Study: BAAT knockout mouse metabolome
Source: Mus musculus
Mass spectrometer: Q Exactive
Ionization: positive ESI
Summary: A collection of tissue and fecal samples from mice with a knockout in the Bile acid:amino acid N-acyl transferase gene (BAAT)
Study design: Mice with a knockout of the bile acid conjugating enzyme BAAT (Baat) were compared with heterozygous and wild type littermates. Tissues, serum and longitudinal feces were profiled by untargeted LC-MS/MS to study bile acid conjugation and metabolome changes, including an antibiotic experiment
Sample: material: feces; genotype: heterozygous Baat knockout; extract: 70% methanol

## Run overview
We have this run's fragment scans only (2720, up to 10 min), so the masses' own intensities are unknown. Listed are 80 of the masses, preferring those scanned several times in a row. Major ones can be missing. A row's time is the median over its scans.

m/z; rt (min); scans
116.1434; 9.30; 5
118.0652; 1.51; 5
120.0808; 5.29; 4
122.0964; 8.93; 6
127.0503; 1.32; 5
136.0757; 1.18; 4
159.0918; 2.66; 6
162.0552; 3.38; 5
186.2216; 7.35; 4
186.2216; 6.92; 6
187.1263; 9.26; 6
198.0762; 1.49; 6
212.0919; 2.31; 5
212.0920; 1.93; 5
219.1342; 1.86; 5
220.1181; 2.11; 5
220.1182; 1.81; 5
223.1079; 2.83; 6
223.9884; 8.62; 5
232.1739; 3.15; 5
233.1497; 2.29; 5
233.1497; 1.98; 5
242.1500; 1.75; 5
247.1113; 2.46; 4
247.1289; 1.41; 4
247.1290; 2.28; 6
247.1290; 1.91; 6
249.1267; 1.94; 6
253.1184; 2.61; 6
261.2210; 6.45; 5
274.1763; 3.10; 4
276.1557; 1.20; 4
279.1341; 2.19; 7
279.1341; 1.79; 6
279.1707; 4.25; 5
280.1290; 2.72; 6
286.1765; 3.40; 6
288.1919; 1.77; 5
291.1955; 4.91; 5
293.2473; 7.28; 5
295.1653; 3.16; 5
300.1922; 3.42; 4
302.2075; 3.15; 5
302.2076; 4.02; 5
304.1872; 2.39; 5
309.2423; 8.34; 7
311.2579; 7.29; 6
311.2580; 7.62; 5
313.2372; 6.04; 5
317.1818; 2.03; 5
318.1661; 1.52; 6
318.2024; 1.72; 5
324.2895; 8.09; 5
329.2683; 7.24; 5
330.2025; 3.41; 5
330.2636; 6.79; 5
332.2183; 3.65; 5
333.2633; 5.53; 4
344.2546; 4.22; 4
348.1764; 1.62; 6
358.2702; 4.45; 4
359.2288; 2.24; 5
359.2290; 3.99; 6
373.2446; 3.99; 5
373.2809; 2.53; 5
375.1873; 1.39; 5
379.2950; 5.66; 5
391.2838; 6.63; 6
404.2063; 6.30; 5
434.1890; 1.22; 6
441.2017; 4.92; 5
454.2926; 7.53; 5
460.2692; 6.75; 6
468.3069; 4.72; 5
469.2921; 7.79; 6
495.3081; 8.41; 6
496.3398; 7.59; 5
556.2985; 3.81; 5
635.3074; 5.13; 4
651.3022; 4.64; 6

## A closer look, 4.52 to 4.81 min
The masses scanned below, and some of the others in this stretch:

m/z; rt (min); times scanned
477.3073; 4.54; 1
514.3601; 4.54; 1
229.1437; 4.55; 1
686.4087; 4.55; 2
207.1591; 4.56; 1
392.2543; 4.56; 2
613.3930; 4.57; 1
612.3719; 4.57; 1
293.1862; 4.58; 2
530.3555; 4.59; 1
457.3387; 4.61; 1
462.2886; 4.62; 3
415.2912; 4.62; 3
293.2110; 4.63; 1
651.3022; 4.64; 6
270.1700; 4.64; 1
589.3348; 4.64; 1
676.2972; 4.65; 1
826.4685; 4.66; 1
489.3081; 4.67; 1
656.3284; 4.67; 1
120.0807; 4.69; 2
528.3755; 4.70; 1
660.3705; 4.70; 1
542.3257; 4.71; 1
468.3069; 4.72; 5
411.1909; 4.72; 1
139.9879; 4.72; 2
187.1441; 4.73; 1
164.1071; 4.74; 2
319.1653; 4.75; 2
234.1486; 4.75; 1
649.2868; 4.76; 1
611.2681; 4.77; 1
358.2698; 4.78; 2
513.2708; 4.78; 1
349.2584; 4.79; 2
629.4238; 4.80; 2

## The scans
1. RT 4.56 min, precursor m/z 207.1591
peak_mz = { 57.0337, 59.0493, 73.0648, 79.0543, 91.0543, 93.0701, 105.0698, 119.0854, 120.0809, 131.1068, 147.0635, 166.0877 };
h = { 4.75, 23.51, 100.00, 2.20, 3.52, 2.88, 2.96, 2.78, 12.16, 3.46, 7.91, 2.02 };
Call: Candidate ion formulas, none certain: C10H23O4+ 0.85. Top candidate: [M+H]+ of C10H22O4. If C10H23O4+: fragments: 73.0648 C4H9O+, 59.0493 C3H7O+, 57.0337 C3H5O+.

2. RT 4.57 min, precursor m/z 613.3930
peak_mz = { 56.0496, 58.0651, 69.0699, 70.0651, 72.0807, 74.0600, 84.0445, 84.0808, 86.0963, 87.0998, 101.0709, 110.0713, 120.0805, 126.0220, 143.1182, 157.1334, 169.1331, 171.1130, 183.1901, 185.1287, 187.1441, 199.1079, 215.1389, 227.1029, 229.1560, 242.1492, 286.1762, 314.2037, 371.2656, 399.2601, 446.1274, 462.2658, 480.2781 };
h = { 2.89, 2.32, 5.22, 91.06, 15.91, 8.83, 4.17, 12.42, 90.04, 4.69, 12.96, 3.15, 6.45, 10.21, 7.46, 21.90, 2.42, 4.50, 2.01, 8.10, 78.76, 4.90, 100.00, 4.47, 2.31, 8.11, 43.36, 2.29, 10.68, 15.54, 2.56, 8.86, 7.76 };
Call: [M+H]+ of C29H52N6O8; a weak lead is CCC(C)C(NC(=O)C(N)C(C)O)C(=O)NC(CC(C)C)C(=O)NC(C)C(=O)N1CCCC1C(=O)NC(C(=O)O)C(C)C or something close to it. This scan alone may not settle the call. Estimated probability 0.51.
Peak assignments:
m/z 399.2601 C19H35N4O5+
m/z 371.2656 C18H35N4O4+
m/z 286.1762 C13H24N3O4+
m/z 242.1492 C11H20N3O3+
m/z 227.1029 C10H15N2O4+
m/z 215.1389 C10H19N2O3+
m/z 199.1079 C9H15N2O3+
m/z 187.1441 C9H19N2O2+
m/z 185.1287 C9H17N2O2+
m/z 171.1130 C8H15N2O2+
m/z 157.1334 C8H17N2O+
m/z 143.1182 C7H15N2O+
m/z 120.0805 C8H10N+
m/z 101.0709 C4H9N2O+
m/z 86.0963 C5H12N+
m/z 84.0808 C5H10N+
m/z 84.0445 C4H6NO+
m/z 74.0600 C3H8NO+
m/z 72.0807 C4H10N+
m/z 70.0651 C4H8N+
m/z 69.0699 C5H9+

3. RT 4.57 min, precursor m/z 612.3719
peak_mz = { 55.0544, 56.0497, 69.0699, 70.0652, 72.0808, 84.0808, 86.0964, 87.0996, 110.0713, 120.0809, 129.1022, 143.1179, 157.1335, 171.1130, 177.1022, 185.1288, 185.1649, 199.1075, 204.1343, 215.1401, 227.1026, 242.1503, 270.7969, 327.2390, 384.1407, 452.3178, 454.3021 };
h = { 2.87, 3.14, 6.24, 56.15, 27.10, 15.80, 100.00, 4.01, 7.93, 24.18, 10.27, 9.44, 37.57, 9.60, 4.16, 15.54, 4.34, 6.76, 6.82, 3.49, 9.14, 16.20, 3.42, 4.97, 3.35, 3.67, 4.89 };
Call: C28H50N7O8+; most likely C28H49N7O8 as [M+H]+. No structure assigned. This scan alone may not settle the call. Estimated probability 0.90.
Peak assignments:
m/z 454.3021 C22H40N5O5+
m/z 327.2390 C16H31N4O3+
m/z 242.1503 C11H20N3O3+
m/z 227.1026 C10H15N2O4+
m/z 204.1343 C8H18N3O3+
m/z 199.1075 C9H15N2O3+
m/z 185.1649 C10H21N2O+
m/z 185.1288 C9H17N2O2+
m/z 177.1022 C10H13N2O+
m/z 171.1130 C8H15N2O2+
m/z 157.1335 C8H17N2O+
m/z 143.1179 C7H15N2O+
m/z 129.1022 C6H13N2O+
m/z 120.0809 C8H10N+
m/z 110.0713 C5H8N3+
m/z 86.0964 C5H12N+
m/z 84.0808 C5H10N+
m/z 72.0808 C4H10N+
m/z 70.0652 C4H8N+
m/z 69.0699 C5H9+

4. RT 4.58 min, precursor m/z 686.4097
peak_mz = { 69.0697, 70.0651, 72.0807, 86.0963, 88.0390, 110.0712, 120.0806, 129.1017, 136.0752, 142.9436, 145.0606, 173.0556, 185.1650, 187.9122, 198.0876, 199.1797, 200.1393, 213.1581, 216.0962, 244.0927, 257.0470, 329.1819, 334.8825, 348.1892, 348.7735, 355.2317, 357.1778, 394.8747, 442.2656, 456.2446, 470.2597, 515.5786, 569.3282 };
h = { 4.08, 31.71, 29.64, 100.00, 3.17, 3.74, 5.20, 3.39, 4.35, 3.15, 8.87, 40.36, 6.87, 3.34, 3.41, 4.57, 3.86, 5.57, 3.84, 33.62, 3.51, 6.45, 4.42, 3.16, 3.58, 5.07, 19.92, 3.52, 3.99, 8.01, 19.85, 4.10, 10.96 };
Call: C31H56N7O10+; most likely C31H55N7O10 as [M+H]+. No structure assigned. Estimated probability 0.86.
Peak assignments:
m/z 569.3282 C26H45N6O8+
m/z 470.2597 C21H36N5O7+
m/z 456.2446 C20H34N5O7+
m/z 357.1778 C15H25N4O6+
m/z 355.2317 C16H35O8+
m/z 244.0927 C9H14N3O5+
m/z 199.1797 C11H23N2O+
m/z 185.1650 C10H21N2O+
m/z 173.0556 C6H9N2O4+
m/z 145.0606 C5H9N2O3+
m/z 136.0752 C8H10NO+
m/z 120.0806 C8H10N+
m/z 86.0963 C5H12N+
m/z 72.0807 C4H10N+
m/z 70.0651 C4H8N+
m/z 69.0697 C5H9+

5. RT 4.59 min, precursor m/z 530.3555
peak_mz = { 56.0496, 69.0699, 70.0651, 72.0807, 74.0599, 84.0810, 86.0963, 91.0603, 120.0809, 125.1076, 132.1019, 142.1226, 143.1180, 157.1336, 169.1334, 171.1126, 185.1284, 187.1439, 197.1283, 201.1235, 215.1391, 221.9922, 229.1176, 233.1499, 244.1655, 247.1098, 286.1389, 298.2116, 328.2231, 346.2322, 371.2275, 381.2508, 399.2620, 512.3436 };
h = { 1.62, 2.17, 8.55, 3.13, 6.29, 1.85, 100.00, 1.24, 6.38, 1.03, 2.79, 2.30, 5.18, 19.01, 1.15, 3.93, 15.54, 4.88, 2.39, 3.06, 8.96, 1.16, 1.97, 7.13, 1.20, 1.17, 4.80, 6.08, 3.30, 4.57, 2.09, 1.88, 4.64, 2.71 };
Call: C25H48N5O7+; most likely C25H47N5O7 as [M+H]+. No structure assigned. Estimated probability 0.87.
Peak assignments:
m/z 346.2322 C16H32N3O5+
m/z 298.2116 C15H28N3O3+
m/z 286.1389 C12H20N3O5+
m/z 233.1499 C10H21N2O4+
m/z 215.1391 C10H19N2O3+
m/z 187.1439 C9H19N2O2+
m/z 185.1284 C9H17N2O2+
m/z 157.1336 C8H17N2O+
m/z 143.1180 C7H15N2O+
m/z 120.0809 C8H10N+
m/z 86.0963 C5H12N+
m/z 74.0599 C3H8NO+
m/z 70.0651 C4H8N+

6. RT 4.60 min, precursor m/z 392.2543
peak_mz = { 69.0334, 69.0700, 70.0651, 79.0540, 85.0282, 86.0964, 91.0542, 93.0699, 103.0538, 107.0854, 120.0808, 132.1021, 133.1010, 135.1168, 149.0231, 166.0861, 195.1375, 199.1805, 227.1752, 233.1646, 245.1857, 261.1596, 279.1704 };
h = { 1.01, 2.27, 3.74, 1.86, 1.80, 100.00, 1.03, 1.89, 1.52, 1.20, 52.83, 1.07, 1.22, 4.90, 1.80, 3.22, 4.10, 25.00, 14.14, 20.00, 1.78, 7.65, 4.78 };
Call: [M+H]+ of C21H33N3O4; a weak lead is Leu-Leu-Phe, CC(C)CC(N)C(=O)NC(CC(C)C)C(=O)NC(Cc1ccccc1)C(=O)O or something close to it. Estimated probability 0.52. Likely class: Polypeptides.
Peak assignments:
m/z 279.1704 C15H23N2O3+
m/z 261.1596 C15H21N2O2+
m/z 233.1646 C14H21N2O+
m/z 227.1752 C12H23N2O2+
m/z 199.1805 C11H23N2O+
m/z 195.1375 C12H19O2+
m/z 135.1168 C10H15+
m/z 120.0808 C8H10N+
m/z 86.0964 C5H12N+
Possible structures for C21H33N3O4 [M+H]+ (probability):
Leu-Leu-Phe, CC(C)CC(N)C(=O)NC(CC(C)C)C(=O)NC(Cc1ccccc1)C(=O)O, p=21%
Ile-Leu-Phe, CCC(C)C(N)C(=O)NC(CC(C)C)C(=O)NC(Cc1ccccc1)C(=O)O, p=5%
Leu-Ile-Phe, CCC(C)C(NC(=O)C(N)CC(C)C)C(=O)NC(Cc1ccccc1)C(=O)O, p=5%
Ile-Ile-Phe, CCC(C)C(N)C(=O)NC(C(=O)NC(Cc1ccccc1)C(=O)O)C(C)CC, p=4%
none of these, p=65%

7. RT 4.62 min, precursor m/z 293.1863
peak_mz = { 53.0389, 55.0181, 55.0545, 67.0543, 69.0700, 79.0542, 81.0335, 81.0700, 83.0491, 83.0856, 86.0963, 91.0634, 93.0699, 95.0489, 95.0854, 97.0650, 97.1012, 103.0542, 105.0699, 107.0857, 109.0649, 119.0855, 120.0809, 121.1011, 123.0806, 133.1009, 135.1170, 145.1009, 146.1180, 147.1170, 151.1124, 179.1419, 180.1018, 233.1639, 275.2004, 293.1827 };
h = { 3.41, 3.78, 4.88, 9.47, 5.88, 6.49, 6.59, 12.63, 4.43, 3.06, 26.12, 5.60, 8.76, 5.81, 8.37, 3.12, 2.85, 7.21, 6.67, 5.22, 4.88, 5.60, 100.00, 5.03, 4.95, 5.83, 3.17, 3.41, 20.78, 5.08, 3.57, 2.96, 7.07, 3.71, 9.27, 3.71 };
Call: [M+H]+ of C16H24N2O3; a weak lead is COC(=O)C(CC(C)C)NC(=O)C(N)Cc1ccccc1 or something close to it. Estimated probability 0.51. Likely class: Carboxylic acids and derivatives. This scan alone may not settle the call.
Peak assignments:
m/z 293.1827 C16H25N2O3+ (precursor)
m/z 180.1018 C10H14NO2+
m/z 147.1170 C11H15+
m/z 146.1180 C7H16NO2+
m/z 133.1009 C10H13+
m/z 123.0806 C8H11O+
m/z 121.1011 C9H13+
m/z 120.0809 C8H10N+
m/z 119.0855 C9H11+
m/z 109.0649 C7H9O+
m/z 107.0857 C8H11+
m/z 105.0699 C8H9+
m/z 103.0542 C8H7+
m/z 95.0854 C7H11+
m/z 95.0489 C6H7O+
m/z 93.0699 C7H9+
m/z 86.0963 C5H12N+
m/z 83.0491 C5H7O+
m/z 81.0700 C6H9+
m/z 81.0335 C5H5O+
m/z 79.0542 C6H7+
m/z 69.0700 C5H9+
m/z 67.0543 C5H7+
m/z 55.0545 C4H7+
Possible structures for C16H24N2O3 [M+H]+ (probability):
COC(=O)C(CC(C)C)NC(=O)C(N)Cc1ccccc1, p=37%
COC(=O)C(Cc1ccccc1)NC(=O)C(N)CC(C)C, p=6%
none of these, p=57%

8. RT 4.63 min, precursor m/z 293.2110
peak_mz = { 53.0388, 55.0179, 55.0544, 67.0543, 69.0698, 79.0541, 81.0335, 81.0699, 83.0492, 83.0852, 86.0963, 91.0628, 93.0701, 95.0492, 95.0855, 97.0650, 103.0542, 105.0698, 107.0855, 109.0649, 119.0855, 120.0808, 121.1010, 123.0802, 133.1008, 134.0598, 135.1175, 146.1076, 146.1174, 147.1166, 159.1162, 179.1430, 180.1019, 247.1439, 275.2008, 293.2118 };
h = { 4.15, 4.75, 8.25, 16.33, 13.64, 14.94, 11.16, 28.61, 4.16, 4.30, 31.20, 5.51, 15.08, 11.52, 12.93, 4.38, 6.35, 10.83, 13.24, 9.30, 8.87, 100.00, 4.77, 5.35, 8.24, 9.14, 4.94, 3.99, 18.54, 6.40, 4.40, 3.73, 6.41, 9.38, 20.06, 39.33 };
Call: Losses from the precursor: H2O to 275.2008. Fragments with one fitting formula: 147.1166 C11H15+, 133.1008 C10H13+, 123.0802 C8H11O+, 119.0855 C9H11+, 109.0649 C7H9O+, 107.0855 C8H11+, 105.0698 C8H9+, 103.0542 C8H7+, 95.0855 C7H11+, 95.0492 C6H7O+, 93.0701 C7H9+, 86.0963 C5H12N+, 81.0699 C6H9+, 81.0335 C5H5O+, 79.0541 C6H7+, 69.0698 C5H9+, 67.0543 C5H7+, 55.0544 C4H7+. Commonly read as 86.0963 (leucine or isoleucine immonium), though other structures fit.

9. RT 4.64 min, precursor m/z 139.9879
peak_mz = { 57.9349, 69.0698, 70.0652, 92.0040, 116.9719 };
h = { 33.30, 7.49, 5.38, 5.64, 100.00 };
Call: Reads as inorganic or metal-containing ion. This scan alone may not settle the call. Estimated probability 0.78.

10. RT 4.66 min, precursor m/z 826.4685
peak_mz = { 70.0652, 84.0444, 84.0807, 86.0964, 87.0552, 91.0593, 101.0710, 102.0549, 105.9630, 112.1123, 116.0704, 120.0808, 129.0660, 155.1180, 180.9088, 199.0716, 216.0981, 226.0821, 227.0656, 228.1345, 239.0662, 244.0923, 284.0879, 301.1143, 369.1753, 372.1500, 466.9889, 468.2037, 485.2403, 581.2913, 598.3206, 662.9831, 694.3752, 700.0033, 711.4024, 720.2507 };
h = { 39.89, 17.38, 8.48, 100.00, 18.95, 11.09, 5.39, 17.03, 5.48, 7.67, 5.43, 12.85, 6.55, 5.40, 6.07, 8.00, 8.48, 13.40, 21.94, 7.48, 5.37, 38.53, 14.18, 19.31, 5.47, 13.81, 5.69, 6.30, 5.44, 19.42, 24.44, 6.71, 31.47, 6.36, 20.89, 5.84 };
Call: Best ion formula, uncertain: C37H64N9O12+. Estimated probability 0.66.
Peak assignments:
m/z 711.4024 C32H55N8O10+
m/z 485.2403 C25H33N4O6+
m/z 468.2037 C15H30N7O10+
m/z 244.0923 C9H14N3O5+
m/z 239.0662 C10H11N2O5+
m/z 228.1345 C10H18N3O3+
m/z 227.0656 C9H11N2O5+
m/z 226.0821 C9H12N3O4+
m/z 216.0981 C8H14N3O4+
m/z 199.0716 C8H11N2O4+
m/z 155.1180 C8H15N2O+
m/z 129.0660 C5H9N2O2+
m/z 120.0808 C8H10N+
m/z 116.0704 C5H10NO2+
m/z 112.1123 C7H14N+
m/z 102.0549 C4H8NO2+
m/z 101.0710 C4H9N2O+
m/z 87.0552 C3H7N2O+
m/z 86.0964 C5H12N+
m/z 84.0807 C5H10N+
m/z 84.0444 C4H6NO+
m/z 70.0652 C4H8N+

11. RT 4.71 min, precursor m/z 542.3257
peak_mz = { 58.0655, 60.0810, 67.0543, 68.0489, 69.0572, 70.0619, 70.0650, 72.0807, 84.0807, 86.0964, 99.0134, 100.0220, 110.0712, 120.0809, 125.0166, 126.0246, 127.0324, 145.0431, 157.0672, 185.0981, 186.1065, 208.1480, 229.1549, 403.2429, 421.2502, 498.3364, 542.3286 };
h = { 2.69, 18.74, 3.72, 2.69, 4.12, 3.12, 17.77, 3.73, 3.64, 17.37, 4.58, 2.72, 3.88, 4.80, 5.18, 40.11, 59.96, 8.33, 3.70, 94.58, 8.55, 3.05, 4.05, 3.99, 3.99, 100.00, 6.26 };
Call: Losses from the precursor: CO2 to 498.3364. Fragments with one fitting formula: 86.0964 C5H12N+, 70.0650 C4H8N+, 60.0810 C3H10N+. Commonly read as 86.0964 (leucine or isoleucine immonium), 70.0650 (proline immonium), though other structures fit.

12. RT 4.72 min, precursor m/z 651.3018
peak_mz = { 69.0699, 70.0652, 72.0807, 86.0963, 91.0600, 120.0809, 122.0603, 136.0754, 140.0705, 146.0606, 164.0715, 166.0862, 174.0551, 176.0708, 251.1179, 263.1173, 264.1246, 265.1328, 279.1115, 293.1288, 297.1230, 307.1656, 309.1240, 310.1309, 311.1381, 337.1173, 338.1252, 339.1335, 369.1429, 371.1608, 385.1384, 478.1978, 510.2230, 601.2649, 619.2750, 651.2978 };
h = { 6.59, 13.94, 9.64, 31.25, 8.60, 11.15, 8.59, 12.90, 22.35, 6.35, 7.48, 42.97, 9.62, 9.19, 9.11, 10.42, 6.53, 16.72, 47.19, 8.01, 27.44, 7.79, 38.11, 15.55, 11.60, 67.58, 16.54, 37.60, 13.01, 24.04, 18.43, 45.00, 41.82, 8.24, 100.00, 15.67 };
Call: C34H43N4O9+; most likely C34H42N4O9 as [M+H]+. No structure assigned. Estimated probability 0.79. Likely class: Tetrapyrroles and derivatives.
Peak assignments:
m/z 651.2978 C34H43N4O9+ (precursor)
m/z 619.2750 C33H39N4O8+ (CH4O lost)
m/z 601.2649 C33H37N4O7+
m/z 510.2230 C27H32N3O7+
m/z 478.1978 C26H28N3O6+
m/z 385.1384 C20H21N2O6+
m/z 371.1608 C20H23N2O5+
m/z 369.1429 C20H21N2O5+
m/z 339.1335 C19H19N2O4+
m/z 338.1252 C19H18N2O4+•
m/z 337.1173 C19H17N2O4+
m/z 311.1381 C18H19N2O3+
m/z 310.1309 C18H18N2O3+•
m/z 309.1240 C18H17N2O3+
m/z 307.1656 C16H23N2O4+
m/z 297.1230 C17H17N2O3+
m/z 293.1288 C18H17N2O2+
m/z 265.1328 C17H17N2O+
m/z 263.1173 C17H15N2O+
m/z 251.1179 C16H15N2O+
m/z 176.0708 C10H10NO2+
m/z 174.0551 C10H8NO2+
m/z 166.0862 C9H12NO2+
m/z 164.0715 C9H10NO2+
m/z 146.0606 C9H8NO+
m/z 140.0705 C7H10NO2+
m/z 136.0754 C8H10NO+
m/z 122.0603 C7H8NO+
m/z 120.0809 C8H10N+
m/z 86.0963 C5H12N+
m/z 72.0807 C4H10N+
m/z 70.0652 C4H8N+
m/z 69.0699 C5H9+
Possible structures for C34H42N4O9 [M+H]+ (probability):
COC(=O)C1C(=O)c2c([nH]c(CC3NC(=O)C(C)=C3CCO)c2C)C1c1[nH]c(CC2NC(=O)C(CCO)=C2C)c(C)c1CCC(=O)O (in silico), p=6%
COC(=O)C1C(=O)c2c([nH]c(Cc3[nH]c(C=O)c(C)c3CCO)c2C)C1c1[nH]c(CC2NC(=O)C(CO)C2C)c(C)c1CCC(=O)O (in silico), p=4%
none of these, p=90%

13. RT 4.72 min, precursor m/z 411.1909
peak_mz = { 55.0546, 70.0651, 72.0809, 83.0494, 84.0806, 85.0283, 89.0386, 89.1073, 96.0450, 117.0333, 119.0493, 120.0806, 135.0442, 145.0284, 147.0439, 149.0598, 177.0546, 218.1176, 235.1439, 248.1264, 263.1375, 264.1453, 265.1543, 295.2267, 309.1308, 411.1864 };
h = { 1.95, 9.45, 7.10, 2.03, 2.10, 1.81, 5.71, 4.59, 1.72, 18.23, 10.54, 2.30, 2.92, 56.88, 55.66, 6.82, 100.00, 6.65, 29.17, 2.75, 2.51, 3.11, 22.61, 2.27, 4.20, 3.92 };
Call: Likely COc1cc(C=CC(=O)NCCCCNC(=O)C=Cc2ccc(O)cc2)ccc1O (C23H26N2O5, [M+H]+). Estimated probability 0.73. Likely class: Cinnamic acids and derivatives.
Peak assignments:
m/z 265.1543 C14H21N2O3+
m/z 235.1439 C13H19N2O2+
m/z 218.1176 C13H16NO2+
m/z 177.0546 C10H9O3+ feruloyl acylium
m/z 149.0598 C9H9O2+
m/z 147.0439 C9H7O2+ coumaroyl acylium
m/z 145.0284 C9H5O2+
m/z 119.0493 C8H7O+
m/z 117.0333 C8H5O+
m/z 89.1073 C4H13N2+
m/z 89.0386 C7H5+
m/z 72.0809 C4H10N+
m/z 70.0651 C4H8N+
Possible structures for C23H26N2O5 [M+H]+ (probability):
COc1cc(C=CC(=O)NCCCCNC(=O)C=Cc2ccc(O)cc2)ccc1O, p=73%
Coumaroyl feruloylputrescine, COc1cc(C=CC(=O)N(CCCCN)C(=O)C=Cc2ccc(O)cc2)ccc1O, p=4%
none of these, p=23%

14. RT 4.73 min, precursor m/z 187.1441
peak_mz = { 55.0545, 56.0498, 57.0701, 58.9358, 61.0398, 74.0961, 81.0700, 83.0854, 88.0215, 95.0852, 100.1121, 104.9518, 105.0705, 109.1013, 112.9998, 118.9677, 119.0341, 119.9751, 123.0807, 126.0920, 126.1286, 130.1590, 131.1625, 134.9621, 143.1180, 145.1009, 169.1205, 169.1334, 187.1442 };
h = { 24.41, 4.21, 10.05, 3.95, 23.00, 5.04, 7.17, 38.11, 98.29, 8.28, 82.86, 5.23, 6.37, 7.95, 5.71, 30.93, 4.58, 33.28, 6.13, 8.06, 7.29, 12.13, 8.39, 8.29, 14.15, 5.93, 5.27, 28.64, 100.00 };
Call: C9H19N2O2+; most likely C9H18N2O2 as [M+H]+. No structure assigned. Estimated probability 0.83.
Peak assignments:
m/z 187.1442 C9H19N2O2+ (precursor)
m/z 169.1334 C9H17N2O+ (H2O lost)
m/z 143.1180 C7H15N2O+ (C2H4O lost)
m/z 126.1286 C8H16N+ (CH3NO2 lost)
m/z 126.0920 C7H12NO+ (C2H7NO lost)
m/z 123.0807 C8H11O+
m/z 109.1013 C8H13+ (CH6N2O2 lost)
m/z 105.0705 C8H9+
m/z 100.1121 C6H14N+ (C3H5NO2 lost)
m/z 95.0852 C7H11+ (C2H8N2O2 lost)
m/z 83.0854 C6H11+
m/z 81.0700 C6H9+
m/z 74.0961 C4H12N+
m/z 57.0701 C4H9+
m/z 56.0498 C3H6N+
m/z 55.0545 C4H7+
Possible structures for C9H18N2O2 [M+H]+ (probability):
Capuride, CCC(C)C(CC)C(=O)NC(N)=O, p=11%
none of these, p=89%

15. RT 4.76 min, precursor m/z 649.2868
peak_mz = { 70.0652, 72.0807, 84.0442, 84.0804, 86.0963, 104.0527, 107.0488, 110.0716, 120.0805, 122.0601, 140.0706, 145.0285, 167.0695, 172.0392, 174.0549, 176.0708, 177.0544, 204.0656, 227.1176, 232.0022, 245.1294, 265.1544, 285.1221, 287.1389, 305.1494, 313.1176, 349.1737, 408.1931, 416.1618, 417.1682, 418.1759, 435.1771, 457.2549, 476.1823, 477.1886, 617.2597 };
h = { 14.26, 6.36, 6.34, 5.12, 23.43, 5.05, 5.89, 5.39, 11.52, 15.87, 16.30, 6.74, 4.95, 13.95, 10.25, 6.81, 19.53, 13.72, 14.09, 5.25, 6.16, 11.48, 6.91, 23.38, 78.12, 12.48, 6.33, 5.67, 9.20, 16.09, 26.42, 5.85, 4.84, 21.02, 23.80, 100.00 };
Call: C34H41N4O9+; most likely C34H40N4O9 as [M+H]+. No structure assigned. Estimated probability 0.70.
Peak assignments:
m/z 617.2597 C33H37N4O8+ (CH4O lost)
m/z 476.1823 C26H26N3O6+
m/z 435.1771 C21H27N2O8+
m/z 418.1759 C24H24N3O4+
m/z 313.1176 C17H17N2O4+
m/z 305.1494 C16H21N2O4+
m/z 287.1389 C16H19N2O3+
m/z 265.1544 C14H21N2O3+
m/z 245.1294 C14H17N2O2+
m/z 227.1176 C14H15N2O+
m/z 204.0656 C11H10NO3+
m/z 177.0544 C10H9O3+
m/z 176.0708 C10H10NO2+
m/z 174.0549 C10H8NO2+
m/z 172.0392 C10H6NO2+
m/z 167.0695 C9H11O3+
m/z 145.0285 C9H5O2+
m/z 140.0706 C7H10NO2+
m/z 122.0601 C7H8NO+
m/z 120.0805 C8H10N+
m/z 110.0716 C5H8N3+
m/z 107.0488 C7H7O+
m/z 86.0963 C5H12N+
m/z 84.0804 C5H10N+
m/z 84.0442 C4H6NO+
m/z 72.0807 C4H10N+
m/z 70.0652 C4H8N+

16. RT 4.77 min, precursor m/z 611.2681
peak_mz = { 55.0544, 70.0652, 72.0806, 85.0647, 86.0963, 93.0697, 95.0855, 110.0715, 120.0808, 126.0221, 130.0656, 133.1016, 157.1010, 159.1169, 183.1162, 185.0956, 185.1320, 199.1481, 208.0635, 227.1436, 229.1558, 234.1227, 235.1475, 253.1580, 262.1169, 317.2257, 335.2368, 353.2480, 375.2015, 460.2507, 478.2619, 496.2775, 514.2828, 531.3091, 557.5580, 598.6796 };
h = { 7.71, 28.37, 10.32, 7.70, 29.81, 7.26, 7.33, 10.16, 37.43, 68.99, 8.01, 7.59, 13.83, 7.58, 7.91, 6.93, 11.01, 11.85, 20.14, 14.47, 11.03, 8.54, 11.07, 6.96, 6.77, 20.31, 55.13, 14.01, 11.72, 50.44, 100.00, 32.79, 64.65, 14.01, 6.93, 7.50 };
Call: C26H47N2O10S2+; most likely C26H43NO10S2 as [M+NH4]+. No structure assigned. Estimated probability 0.74.
Peak assignments:
m/z 531.3091 C26H47N2O7S+ (SO3 lost)
m/z 514.2828 C26H44NO7S+ (H3NO3S lost)
m/z 460.2507 C23H40O7S+•
m/z 227.1436 C16H19O+
m/z 208.0635 C7H14NO4S+
m/z 199.1481 C15H19+
m/z 185.1320 C14H17+
m/z 185.0956 C13H13O+
m/z 183.1162 C14H15+
m/z 159.1169 C12H15+
m/z 157.1010 C12H13+
m/z 133.1016 C10H13+
m/z 130.0656 C9H8N+
m/z 126.0221 C2H8NO3S+
m/z 120.0808 C8H10N+
m/z 95.0855 C7H11+
m/z 93.0697 C7H9+
m/z 86.0963 C5H12N+
m/z 85.0647 C5H9O+
m/z 72.0806 C4H10N+
m/z 70.0652 C4H8N+
m/z 55.0544 C4H7+
Possible structures for C26H43NO10S2 [M+NH4]+ (probability):
CC(CCC(=O)NCCS(=O)(=O)O)C1CCC2C3C(=O)CC4CC(OS(=O)(=O)O)CCC4(C)C3CC(O)C12C (in silico), p=11%
CC(CCC(=O)NCCS(=O)(=O)O)C1CCC2C3C(O)CC4CC(=O)CCC4(C)C3CC(OS(=O)(=O)O)C12C (in silico), p=3%
none of these, p=86%

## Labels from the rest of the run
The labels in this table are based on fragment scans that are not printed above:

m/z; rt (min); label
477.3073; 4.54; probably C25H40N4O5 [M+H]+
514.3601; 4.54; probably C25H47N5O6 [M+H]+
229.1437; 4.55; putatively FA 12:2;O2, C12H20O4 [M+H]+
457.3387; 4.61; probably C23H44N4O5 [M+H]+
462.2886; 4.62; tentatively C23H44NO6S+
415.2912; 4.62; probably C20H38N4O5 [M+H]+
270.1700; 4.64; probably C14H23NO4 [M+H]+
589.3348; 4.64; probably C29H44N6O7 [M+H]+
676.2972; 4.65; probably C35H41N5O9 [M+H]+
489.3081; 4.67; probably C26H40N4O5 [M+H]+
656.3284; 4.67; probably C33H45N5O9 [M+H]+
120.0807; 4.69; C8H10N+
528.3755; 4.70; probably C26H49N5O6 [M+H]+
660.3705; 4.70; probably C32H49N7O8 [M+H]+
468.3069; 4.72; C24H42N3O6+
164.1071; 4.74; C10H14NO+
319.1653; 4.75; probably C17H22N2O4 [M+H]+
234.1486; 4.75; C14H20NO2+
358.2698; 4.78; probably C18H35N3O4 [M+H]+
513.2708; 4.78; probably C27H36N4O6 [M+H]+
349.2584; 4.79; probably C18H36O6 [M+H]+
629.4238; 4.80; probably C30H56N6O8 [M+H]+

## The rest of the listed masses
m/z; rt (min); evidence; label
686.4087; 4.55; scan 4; probably C31H55N7O10 [M+H]+
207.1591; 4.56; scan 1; unlabelled
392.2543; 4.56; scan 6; tentatively Leu-Leu-Phe or an isomer, C21H33N3O4 [M+H]+
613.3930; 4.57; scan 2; tentatively CCC(C)C(NC(=O)C(N)C(C)O)C(=O)NC(CC(C)C)C(=O)NC(C)C(=O)N1CCCC1C(=O)NC(C(=O)O)C(C)C or an isomer, C29H52N6O8 [M+H]+
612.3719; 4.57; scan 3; probably C28H49N7O8 [M+H]+
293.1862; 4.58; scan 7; tentatively COC(=O)C(CC(C)C)NC(=O)C(N)Cc1ccccc1 or an isomer, C16H24N2O3 [M+H]+
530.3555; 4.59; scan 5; probably C25H47N5O7 [M+H]+
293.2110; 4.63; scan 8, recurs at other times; unlabelled (perhaps background, or a peak's tail)
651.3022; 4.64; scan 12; probably C34H42N4O9 [M+H]+
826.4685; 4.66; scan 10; tentatively C37H64N9O12+
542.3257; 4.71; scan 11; unlabelled
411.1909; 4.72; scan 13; likely COc1cc(C=CC(=O)NCCCCNC(=O)C=Cc2ccc(O)cc2)ccc1O, C23H26N2O5 [M+H]+
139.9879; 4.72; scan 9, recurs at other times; probably an inorganic or metal-containing ion (perhaps background, or a peak's tail)
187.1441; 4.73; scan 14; probably C9H18N2O2 [M+H]+
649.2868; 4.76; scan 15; probably C34H40N4O9 [M+H]+
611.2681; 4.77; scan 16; probably C26H43NO10S2 [M+NH4]+